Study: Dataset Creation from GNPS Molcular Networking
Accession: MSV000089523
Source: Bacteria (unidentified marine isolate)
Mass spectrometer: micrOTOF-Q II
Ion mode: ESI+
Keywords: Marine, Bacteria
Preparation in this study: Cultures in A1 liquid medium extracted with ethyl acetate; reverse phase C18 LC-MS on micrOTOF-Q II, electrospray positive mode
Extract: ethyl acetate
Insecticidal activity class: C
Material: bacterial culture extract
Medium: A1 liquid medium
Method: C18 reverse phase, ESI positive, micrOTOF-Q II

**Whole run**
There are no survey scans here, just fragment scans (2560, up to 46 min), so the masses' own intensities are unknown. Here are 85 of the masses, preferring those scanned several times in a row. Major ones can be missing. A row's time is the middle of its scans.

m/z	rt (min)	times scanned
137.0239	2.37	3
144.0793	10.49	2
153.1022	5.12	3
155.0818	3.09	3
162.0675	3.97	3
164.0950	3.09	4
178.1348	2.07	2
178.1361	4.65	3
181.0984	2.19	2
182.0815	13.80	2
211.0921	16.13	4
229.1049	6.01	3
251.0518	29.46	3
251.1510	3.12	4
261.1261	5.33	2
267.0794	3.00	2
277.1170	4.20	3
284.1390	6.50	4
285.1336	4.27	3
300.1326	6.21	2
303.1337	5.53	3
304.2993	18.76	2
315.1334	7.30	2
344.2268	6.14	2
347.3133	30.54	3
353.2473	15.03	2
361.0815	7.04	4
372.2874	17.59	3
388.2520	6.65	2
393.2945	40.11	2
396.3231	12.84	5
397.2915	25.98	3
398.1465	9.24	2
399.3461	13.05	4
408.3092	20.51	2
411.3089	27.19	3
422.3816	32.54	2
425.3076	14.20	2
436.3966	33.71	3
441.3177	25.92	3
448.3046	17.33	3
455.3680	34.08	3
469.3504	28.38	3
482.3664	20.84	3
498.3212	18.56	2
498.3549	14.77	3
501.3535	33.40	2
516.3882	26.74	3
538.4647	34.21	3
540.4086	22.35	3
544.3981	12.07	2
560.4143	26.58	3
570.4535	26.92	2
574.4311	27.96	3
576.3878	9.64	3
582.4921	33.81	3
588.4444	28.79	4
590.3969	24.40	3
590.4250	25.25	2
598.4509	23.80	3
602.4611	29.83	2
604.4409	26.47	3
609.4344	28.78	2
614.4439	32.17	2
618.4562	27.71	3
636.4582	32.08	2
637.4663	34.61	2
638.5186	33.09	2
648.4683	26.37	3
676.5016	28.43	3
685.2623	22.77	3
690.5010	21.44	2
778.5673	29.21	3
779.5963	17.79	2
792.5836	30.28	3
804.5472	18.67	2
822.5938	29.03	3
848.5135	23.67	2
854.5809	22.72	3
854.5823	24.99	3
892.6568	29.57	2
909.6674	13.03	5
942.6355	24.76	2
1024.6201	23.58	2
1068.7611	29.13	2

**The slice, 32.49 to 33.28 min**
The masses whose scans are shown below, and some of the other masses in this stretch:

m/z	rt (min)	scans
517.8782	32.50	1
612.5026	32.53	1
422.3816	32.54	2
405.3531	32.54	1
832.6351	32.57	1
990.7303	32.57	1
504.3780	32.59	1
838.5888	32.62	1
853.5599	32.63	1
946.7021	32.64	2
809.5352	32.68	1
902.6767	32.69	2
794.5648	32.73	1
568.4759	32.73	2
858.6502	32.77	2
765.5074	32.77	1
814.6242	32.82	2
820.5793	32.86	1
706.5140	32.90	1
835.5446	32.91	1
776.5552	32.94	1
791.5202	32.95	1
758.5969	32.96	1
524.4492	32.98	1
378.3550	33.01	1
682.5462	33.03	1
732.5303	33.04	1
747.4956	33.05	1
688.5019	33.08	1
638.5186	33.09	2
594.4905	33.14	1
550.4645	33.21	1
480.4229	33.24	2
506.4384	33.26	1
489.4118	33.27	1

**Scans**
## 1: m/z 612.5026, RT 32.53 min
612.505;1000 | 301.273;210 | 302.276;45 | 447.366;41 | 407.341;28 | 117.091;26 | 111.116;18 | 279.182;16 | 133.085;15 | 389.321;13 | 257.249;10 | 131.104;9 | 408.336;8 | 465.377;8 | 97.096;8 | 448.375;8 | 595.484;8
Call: Ion formula probably C32H70NO9+.
Peak formulas, by exact mass: 612.505 C32H70NO9+ (precursor); 301.273 C18H37O3+; 257.249 C16H33O2+; 117.091 C6H13O2+; 111.116 C8H15+

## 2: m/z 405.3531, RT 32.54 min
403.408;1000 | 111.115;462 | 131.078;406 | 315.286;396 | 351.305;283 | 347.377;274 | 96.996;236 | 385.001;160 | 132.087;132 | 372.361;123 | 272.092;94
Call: Ion formula probably C23H49O5+. This ion alone may not settle the call. Some main peaks are unassigned, so the spectrum may be mixed.

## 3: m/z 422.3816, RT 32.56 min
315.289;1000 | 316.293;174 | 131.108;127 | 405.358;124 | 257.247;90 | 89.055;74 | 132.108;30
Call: Likely formula C23H48O5 ([M+NH4]+, ion C23H52NO5+). Some main peaks are unassigned, so the spectrum may be mixed.

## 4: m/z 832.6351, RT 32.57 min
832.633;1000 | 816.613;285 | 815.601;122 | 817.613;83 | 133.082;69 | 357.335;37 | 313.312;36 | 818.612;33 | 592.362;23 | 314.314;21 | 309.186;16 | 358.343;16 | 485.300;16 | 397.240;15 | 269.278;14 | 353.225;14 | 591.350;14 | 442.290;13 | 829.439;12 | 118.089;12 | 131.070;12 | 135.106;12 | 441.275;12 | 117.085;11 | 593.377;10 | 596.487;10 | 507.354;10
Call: Likely formula C42H86O14 ([M+NH4]+, ion C42H90NO14+).

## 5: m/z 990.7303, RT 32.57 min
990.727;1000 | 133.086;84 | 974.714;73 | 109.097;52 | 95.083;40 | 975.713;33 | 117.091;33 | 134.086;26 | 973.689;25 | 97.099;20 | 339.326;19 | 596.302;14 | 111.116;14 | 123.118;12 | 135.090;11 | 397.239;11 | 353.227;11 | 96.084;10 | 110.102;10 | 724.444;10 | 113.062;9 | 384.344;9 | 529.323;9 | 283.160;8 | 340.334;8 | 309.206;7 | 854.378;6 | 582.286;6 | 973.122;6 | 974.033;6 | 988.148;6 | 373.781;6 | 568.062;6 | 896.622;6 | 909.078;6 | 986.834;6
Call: Small ions: 123.118 C9H15+, 111.116 C8H15+. No confident formula. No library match.

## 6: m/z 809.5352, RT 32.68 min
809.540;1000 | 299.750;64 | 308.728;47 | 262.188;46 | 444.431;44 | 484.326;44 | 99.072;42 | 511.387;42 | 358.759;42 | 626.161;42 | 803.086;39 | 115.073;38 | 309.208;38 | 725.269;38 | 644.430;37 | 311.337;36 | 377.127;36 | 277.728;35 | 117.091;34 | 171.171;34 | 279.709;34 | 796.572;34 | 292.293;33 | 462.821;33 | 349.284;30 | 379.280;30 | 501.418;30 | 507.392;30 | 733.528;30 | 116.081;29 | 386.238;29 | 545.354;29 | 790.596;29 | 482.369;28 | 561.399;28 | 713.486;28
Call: Ion formula probably C40H82KO13+. This ion alone may not settle the call.

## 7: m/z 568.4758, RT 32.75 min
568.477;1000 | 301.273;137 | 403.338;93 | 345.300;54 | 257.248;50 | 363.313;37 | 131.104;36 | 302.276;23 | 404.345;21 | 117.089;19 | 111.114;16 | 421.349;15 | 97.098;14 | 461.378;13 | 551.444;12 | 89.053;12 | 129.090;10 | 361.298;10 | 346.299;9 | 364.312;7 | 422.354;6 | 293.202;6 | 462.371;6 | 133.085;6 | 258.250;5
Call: Likely formula C30H62O8 ([M+NH4]+, ion C30H66NO8+).

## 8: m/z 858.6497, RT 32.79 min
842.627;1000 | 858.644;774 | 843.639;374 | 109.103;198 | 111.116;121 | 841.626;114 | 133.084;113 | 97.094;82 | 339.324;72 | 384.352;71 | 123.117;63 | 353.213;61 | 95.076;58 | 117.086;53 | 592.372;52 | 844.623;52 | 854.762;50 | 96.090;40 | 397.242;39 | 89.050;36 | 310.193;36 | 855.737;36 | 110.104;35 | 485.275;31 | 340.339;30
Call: Small ions: 123.117 C9H15+, 111.116 C8H15+. No confident formula. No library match.

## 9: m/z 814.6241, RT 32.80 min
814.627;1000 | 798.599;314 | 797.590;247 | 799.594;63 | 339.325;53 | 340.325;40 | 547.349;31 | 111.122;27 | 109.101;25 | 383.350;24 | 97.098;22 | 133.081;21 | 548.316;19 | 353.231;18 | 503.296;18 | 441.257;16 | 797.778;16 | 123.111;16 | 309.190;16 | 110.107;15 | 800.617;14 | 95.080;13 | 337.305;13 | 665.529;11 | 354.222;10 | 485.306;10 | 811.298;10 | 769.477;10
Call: Neutral losses: NH3 to 797.590. Small ions: 109.101 C8H13+. No confident formula. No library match.

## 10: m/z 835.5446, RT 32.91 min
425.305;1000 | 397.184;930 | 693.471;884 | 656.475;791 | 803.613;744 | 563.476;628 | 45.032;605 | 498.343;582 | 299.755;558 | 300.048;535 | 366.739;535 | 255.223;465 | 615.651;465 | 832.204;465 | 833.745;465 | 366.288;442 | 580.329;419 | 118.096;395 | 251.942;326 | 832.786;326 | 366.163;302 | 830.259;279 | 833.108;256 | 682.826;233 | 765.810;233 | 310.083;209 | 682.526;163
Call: Small ions: 118.096 C4H12N3O+, 45.032 C2H5O+. No confident formula. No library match.

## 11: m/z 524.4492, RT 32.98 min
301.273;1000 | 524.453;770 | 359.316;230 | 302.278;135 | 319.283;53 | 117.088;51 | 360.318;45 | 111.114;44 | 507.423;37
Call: Ion formula probably C28H62NO7+. Some main peaks are unassigned, so the spectrum may be mixed.

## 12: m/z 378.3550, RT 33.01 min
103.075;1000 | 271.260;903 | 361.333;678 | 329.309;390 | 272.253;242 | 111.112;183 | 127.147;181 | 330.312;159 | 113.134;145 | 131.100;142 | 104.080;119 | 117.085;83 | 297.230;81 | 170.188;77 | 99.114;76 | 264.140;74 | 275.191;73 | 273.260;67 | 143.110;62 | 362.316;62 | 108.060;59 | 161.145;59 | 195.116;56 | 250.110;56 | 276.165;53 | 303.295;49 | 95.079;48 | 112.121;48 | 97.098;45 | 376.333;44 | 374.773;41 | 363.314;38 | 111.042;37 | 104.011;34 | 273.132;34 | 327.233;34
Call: Likely formula C21H44O4 ([M+NH4]+, ion C21H48NO4+). This scan alone may not settle the call.
Peak formulas, by exact mass: 361.333 C21H45O4+ (loss of NH3); 170.188 C11H24N+; 127.147 C9H19+; 113.134 C8H17+; 103.075 C5H11O2+

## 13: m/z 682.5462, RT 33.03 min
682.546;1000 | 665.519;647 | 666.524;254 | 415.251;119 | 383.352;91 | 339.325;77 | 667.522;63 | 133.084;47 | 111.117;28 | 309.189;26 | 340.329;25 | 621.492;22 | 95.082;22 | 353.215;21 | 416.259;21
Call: Likely formula C36H72O10 ([M+NH4]+, ion C36H76NO10+).
Structure candidates for C36H72O10 [M+NH4]+, most likely first: CCCCCCCCC=CCCCCCCCCOCCOCCOCCOCCOCCOCCOCCOCCOCCO: 45%; CCCCCCCCCCCCCCCCCCCC(=O)OCCOCCOCCOCCOCCOCCOCCOCCO (in silico): 4%; none of these: 51%
Peak formulas, by exact mass: 682.546 C36H76NO10+ (precursor); 665.519 C36H73O10+ (loss of NH3); 415.251 C18H39O10+; 339.325 C22H43O2+; 111.117 C8H15+

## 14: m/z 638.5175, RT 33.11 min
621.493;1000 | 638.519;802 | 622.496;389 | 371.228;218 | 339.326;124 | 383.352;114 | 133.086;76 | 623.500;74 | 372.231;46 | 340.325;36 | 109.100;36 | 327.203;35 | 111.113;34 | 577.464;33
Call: Likely formula C34H68O9 ([M+NH4]+, ion C34H72NO9+).
Structure candidates for C34H68O9 [M+NH4]+, most likely first: CCCCCCCCC=CCCCCCCCCOCCOCCOCCOCCOCCOCCOCCOCCO: 40%; none of these: 60%
Peak formulas, by exact mass: 638.519 C34H72NO9+ (precursor); 621.493 C34H69O9+ (loss of NH3); 371.228 C16H35O9+; 339.326 C22H43O2+

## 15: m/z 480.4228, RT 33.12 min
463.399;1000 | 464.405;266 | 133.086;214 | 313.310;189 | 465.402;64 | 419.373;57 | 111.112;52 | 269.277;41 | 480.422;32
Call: Likely formula C26H54O6 ([M+NH4]+, ion C26H58NO6+).
Structure candidates for C26H54O6 [M+NH4]+, most likely first: 2-[2-[2-[2-(2-hexadecoxyethoxy)ethoxy]ethoxy]ethoxy]ethanol, CCCCCCCCCCCCCCCCOCCOCCOCCOCCOCCO: 46%; none of these: 54%
Peak formulas, by exact mass: 480.422 C26H58NO6+ (precursor); 463.399 C26H55O6+ (loss of NH3); 419.373 C24H51O5+ (loss of C2H7NO)

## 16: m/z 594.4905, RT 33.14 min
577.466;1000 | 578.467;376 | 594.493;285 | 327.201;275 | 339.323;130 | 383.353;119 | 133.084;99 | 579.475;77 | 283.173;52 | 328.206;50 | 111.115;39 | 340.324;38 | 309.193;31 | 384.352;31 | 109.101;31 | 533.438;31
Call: [M+NH4]+ of C32H64O8; a weak lead is CCCCCCCCC=CCCCCCCCCOCCOCCOCCOCCOCCOCCOCCO or something close to it.
Peak formulas, by exact mass: 594.493 C32H68NO8+ (precursor); 577.466 C32H65O8+ (loss of NH3); 327.201 C14H31O8+; 283.173 C12H27O7+

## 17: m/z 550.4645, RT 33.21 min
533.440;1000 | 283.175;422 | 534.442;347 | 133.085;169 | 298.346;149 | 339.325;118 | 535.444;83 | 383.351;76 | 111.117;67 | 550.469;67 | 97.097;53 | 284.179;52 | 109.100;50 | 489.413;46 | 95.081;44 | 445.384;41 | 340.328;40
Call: [M+NH4]+ of C30H60O7; a weak lead is CCCCCCCCC=CCCCCCCCCOCCOCCOCCOCCOCCOCCO or something close to it.
Peak formulas, by exact mass: 550.469 C30H64NO7+ (precursor); 533.440 C30H61O7+ (loss of NH3); 489.413 C28H57O6+ (loss of C2H7NO); 445.384 C26H53O5+; 298.346 C20H44N+; 283.175 C12H27O7+; 111.117 C8H15+; 109.100 C8H13+

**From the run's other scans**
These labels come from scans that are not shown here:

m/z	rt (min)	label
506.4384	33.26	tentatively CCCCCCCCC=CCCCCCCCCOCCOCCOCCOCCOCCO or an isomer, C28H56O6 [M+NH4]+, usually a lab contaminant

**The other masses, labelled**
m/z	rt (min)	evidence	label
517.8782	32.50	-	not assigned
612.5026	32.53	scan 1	tentatively C32H70NO9+
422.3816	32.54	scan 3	probably C23H48O5 [M+NH4]+ (the spectrum may be mixed), in a PEG-type series, so probably a contaminant
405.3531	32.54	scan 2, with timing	probably [M+H]+ of the molecule that gives 422.3816 (C23H48O5), in a PEG-type series, so probably a contaminant
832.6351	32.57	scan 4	probably C42H86O14 [M+NH4]+
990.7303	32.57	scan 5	not assigned
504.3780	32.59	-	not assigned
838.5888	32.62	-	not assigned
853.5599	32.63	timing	probably [M+K]+ of the molecule that gives 832.6351 (C42H86O14)
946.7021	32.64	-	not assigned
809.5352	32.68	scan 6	tentatively C40H82KO13+
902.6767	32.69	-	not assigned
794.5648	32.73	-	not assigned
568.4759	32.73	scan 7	probably C30H62O8 [M+NH4]+
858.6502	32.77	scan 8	not assigned
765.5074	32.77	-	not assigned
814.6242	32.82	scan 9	not assigned
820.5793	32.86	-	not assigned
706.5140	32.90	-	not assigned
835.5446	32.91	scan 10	not assigned
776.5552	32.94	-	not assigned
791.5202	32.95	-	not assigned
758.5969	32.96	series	likely a PEG-type polymer or detergent, one of a series 44.026 Da apart in neutral mass
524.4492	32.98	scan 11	tentatively C28H62NO7+ (the spectrum may be mixed)
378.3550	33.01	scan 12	probably C21H44O4 [M+NH4]+
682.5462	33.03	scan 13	probably C36H72O10 [M+NH4]+, in a PEG-type series, so probably a contaminant
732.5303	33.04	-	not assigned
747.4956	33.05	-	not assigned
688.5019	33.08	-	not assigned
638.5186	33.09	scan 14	probably C34H68O9 [M+NH4]+, in a PEG-type series, so probably a contaminant
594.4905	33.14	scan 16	tentatively CCCCCCCCC=CCCCCCCCCOCCOCCOCCOCCOCCOCCOCCO or an isomer, C32H64O8 [M+NH4]+, usually a lab contaminant
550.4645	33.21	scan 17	tentatively CCCCCCCCC=CCCCCCCCCOCCOCCOCCOCCOCCOCCO or an isomer, C30H60O7 [M+NH4]+, usually a lab contaminant
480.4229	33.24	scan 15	probably C26H54O6 [M+NH4]+
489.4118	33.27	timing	probably [M+H]+ of the molecule that gives 506.4384 (tentatively CCCCCCCCC=CCCCCCCCCOCCOCCOCCOCCOCCO or an isomer), usually a lab contaminant

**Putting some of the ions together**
- At 32.54 min, 2 masses probably come from one molecule, C23H48O5, in a PEG-type series, so probably a contaminant: 422.3816 [M+NH4]+ and 405.3531 [M+H]+.
- At 32.57 min, 2 masses probably come from one molecule, C42H86O14: 832.6351 [M+NH4]+ and 853.5599 [M+K]+.
- At 33.26 min, 2 masses probably come from one molecule, tentatively CCCCCCCCC=CCCCCCCCCOCCOCCOCCOCCOCCO or an isomer (C28H56O6), usually a lab contaminant: 506.4384 [M+NH4]+ and 489.4118 [M+H]+.